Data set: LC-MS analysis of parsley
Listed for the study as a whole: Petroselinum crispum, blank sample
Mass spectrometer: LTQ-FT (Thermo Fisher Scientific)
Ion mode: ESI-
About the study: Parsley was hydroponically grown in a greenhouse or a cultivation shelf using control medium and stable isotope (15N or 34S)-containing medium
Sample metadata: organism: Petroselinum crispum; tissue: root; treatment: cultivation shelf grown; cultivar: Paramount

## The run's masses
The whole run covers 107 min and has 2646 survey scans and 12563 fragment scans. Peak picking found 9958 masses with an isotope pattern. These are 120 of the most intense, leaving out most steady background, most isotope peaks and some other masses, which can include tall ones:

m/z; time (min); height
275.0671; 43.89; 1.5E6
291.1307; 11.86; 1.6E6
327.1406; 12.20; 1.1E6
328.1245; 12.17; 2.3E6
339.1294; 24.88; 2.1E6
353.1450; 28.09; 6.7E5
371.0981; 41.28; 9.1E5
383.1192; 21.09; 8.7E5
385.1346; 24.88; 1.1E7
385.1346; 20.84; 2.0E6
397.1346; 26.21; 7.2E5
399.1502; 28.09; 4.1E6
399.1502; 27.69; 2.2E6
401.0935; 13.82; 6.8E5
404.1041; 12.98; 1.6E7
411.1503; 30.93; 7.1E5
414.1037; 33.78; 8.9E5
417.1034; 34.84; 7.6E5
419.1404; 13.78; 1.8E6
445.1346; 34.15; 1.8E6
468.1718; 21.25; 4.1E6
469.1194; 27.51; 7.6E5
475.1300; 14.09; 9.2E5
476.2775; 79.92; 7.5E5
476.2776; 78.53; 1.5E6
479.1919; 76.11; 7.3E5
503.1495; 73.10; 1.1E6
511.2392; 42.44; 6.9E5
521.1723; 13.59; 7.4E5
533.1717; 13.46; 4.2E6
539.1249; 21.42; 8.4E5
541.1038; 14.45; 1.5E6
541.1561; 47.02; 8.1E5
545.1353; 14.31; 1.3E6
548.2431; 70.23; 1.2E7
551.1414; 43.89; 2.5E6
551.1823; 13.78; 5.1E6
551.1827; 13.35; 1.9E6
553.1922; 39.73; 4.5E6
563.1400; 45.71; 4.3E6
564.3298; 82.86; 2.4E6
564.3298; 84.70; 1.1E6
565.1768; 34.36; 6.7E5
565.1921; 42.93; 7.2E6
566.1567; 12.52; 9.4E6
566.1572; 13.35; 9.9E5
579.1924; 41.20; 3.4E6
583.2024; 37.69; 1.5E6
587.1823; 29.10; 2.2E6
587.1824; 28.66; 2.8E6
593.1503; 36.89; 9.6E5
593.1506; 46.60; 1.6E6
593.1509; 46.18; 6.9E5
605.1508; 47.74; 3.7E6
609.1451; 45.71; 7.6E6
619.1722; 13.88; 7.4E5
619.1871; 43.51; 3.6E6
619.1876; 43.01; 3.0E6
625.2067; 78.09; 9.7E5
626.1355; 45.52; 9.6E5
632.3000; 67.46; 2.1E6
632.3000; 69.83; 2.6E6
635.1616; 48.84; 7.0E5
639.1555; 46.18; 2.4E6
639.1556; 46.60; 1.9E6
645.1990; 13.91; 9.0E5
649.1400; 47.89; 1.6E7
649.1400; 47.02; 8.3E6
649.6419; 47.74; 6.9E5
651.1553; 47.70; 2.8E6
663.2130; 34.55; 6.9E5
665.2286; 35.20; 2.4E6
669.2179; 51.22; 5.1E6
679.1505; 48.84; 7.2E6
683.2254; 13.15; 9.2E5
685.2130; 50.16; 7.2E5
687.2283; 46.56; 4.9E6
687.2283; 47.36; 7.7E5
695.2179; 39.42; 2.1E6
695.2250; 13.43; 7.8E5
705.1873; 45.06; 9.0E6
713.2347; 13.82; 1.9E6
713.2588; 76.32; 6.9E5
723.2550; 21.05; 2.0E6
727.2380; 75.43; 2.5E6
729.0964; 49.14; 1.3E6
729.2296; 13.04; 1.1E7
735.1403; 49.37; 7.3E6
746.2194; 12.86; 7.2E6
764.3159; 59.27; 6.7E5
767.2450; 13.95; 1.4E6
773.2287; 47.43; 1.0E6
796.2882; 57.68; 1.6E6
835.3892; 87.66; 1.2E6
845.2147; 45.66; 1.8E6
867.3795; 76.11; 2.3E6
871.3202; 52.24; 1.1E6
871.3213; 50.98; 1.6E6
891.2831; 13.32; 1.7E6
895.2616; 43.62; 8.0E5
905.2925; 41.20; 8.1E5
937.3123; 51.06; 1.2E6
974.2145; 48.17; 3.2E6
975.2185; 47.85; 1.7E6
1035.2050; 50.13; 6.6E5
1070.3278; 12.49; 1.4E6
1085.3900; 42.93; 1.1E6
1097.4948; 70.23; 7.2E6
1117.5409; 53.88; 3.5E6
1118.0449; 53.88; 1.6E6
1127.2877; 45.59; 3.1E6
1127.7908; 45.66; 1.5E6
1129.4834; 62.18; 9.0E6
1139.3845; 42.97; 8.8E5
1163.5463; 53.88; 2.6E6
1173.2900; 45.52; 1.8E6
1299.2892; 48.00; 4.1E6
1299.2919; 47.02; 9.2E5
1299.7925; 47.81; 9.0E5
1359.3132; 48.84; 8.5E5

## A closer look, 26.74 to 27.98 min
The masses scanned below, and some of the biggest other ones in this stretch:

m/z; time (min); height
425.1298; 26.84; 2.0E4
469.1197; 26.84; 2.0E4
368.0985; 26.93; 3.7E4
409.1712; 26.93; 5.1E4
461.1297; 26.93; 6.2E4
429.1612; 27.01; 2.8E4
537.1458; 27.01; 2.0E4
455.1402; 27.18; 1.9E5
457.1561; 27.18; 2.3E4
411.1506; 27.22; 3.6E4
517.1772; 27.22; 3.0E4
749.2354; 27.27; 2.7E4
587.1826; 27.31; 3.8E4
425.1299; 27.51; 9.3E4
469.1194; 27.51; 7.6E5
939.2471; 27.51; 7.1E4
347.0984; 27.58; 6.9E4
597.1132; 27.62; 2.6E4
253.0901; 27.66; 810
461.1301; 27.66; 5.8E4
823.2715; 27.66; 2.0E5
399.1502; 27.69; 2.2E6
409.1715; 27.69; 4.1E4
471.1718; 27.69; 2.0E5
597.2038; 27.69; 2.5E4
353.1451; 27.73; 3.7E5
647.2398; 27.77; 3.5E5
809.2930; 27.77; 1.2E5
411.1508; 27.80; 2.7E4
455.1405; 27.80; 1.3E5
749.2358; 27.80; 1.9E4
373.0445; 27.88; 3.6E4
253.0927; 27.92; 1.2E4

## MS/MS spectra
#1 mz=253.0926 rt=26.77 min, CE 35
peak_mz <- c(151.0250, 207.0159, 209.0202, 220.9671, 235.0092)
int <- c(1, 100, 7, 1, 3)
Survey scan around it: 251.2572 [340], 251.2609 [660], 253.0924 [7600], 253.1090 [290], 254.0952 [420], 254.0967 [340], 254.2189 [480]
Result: Tentative composition C9H17O8-. A better scan would help confirm this. Much of the strong signal is not assigned to this ion.

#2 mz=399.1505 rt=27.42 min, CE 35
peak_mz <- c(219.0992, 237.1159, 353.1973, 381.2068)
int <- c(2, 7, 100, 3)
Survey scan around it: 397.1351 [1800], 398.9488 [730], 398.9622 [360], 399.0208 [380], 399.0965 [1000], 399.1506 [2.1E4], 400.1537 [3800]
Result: Tentative composition C15H27O12-. A better scan would help confirm this. Much of the strong signal is not assigned to this ion.

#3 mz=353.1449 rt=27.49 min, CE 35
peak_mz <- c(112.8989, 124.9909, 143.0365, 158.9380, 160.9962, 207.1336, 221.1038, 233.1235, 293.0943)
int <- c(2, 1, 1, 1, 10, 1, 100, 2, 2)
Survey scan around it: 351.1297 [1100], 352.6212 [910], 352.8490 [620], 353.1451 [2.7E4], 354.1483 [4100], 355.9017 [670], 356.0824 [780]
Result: Tentative composition C14H25O10-. A better scan would help confirm this. Confidence 0.89.
Peaks:
221.1038 C9H17O6-

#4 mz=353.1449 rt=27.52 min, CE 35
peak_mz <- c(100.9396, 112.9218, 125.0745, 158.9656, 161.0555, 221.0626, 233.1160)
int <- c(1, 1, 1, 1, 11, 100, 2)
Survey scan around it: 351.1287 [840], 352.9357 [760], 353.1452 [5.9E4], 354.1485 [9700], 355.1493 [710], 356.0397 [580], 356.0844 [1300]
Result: Ion formula C14H25O10-; adduct and structure open. A better scan would help confirm this. Much of the strong signal is not assigned to this ion.

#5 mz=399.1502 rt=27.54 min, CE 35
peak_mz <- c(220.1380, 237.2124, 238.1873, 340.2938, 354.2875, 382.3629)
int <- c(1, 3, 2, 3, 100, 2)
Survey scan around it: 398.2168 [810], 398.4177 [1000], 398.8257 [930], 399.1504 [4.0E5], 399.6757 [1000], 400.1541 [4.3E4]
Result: Tentative composition C15H27O12-. A better scan would help confirm this. Much of the strong signal is not assigned to this ion.

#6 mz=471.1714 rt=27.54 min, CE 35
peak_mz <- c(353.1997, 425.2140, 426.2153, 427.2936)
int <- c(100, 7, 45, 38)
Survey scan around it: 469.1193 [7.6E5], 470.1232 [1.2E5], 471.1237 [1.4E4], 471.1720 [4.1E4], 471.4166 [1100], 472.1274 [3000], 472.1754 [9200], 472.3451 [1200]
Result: Tentative composition C18H31O14-. A better scan would help confirm this. Much of the strong signal is not assigned to this ion.

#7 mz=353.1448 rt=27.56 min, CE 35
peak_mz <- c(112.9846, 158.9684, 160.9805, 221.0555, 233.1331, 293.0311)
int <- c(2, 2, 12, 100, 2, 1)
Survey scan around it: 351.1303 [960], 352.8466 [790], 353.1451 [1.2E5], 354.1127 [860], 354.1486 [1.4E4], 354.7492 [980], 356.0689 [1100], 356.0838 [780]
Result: Ion formula C14H25O10-; adduct and structure open. A better scan would help confirm this. Much of the strong signal is not assigned to this ion.

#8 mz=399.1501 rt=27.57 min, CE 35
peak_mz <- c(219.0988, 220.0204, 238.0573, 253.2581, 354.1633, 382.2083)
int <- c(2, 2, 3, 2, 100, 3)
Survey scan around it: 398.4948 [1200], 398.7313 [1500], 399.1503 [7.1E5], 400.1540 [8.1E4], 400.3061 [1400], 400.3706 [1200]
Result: Tentative composition C15H27O12-. A better scan would help confirm this. Much of the strong signal is not assigned to this ion.

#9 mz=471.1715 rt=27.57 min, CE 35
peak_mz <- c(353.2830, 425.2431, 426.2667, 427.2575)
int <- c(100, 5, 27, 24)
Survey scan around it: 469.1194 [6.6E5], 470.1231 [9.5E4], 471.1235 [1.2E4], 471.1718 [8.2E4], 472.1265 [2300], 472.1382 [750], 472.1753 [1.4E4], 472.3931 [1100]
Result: Tentative composition C18H31O14-. A better scan would help confirm this. Much of the strong signal is not assigned to this ion.

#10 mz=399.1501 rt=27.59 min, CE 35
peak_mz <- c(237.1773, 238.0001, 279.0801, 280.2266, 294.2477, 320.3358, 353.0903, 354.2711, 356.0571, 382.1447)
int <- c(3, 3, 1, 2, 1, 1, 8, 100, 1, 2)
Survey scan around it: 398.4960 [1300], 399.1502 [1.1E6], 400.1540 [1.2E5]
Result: Tentative composition C15H27O12-. A better scan would help confirm this. Much of the strong signal is not assigned to this ion.

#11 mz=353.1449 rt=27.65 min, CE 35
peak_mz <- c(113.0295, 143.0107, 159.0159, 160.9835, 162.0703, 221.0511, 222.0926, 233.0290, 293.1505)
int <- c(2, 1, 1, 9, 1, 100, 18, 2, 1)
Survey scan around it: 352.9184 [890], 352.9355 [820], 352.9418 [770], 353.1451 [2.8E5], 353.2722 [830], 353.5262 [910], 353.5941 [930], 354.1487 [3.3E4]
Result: Ion formula C14H25O10-; adduct and structure open. A better scan would help confirm this.

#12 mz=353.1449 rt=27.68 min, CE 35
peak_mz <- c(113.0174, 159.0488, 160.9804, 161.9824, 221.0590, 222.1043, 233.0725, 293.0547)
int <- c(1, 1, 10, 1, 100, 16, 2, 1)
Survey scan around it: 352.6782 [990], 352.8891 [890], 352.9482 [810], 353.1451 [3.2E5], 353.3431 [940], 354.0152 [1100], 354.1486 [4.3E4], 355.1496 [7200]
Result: Ion formula C14H25O10-; adduct and structure open. A better scan would help confirm this. Much of the strong signal is not assigned to this ion.

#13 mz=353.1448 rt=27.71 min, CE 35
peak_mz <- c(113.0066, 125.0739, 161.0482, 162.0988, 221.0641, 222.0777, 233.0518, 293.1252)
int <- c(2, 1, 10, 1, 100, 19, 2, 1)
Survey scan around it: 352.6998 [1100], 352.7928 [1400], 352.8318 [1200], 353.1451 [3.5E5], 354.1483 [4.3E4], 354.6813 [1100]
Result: Tentative composition C14H25O10-. A better scan would help confirm this. Much of the strong signal is not assigned to this ion.

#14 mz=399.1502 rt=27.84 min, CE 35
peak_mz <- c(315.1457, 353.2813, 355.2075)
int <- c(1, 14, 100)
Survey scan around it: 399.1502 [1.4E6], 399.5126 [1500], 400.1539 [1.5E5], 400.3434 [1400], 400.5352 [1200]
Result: Tentative composition C15H27O12-. Another ion of the same compound would help confirm this. Much of the strong signal is not assigned to this ion.

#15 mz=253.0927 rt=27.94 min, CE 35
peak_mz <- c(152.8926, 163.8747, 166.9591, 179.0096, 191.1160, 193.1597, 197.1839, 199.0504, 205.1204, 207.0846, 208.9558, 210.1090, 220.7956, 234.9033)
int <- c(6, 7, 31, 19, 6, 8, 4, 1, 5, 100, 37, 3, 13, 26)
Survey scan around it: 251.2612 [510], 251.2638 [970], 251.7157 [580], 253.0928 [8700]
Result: Tentative composition C9H17O8-. Much of the strong signal is not assigned to this ion.

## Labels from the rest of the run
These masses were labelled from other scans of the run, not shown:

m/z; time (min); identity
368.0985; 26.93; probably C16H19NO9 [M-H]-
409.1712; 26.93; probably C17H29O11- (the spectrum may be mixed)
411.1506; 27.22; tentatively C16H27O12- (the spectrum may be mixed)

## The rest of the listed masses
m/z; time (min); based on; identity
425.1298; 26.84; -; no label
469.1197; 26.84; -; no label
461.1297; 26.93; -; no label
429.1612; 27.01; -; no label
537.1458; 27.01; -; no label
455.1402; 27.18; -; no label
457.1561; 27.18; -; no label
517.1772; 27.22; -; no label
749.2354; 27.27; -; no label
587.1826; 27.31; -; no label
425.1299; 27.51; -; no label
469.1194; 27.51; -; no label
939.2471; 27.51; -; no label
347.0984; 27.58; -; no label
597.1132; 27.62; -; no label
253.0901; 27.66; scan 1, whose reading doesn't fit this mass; no label
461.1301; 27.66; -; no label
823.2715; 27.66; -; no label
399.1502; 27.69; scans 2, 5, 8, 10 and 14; tentatively C15H27O12- (the spectrum may be mixed)
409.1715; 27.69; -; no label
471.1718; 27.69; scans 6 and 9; tentatively C18H31O14- (the spectrum may be mixed)
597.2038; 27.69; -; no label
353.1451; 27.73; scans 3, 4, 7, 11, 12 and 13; tentatively C14H25O10-
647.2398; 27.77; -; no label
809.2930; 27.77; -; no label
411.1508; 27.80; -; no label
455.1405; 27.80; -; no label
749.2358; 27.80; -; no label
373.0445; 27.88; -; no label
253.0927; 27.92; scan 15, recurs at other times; tentatively C9H17O8- (the spectrum may be mixed) (perhaps background, or a peak's tail)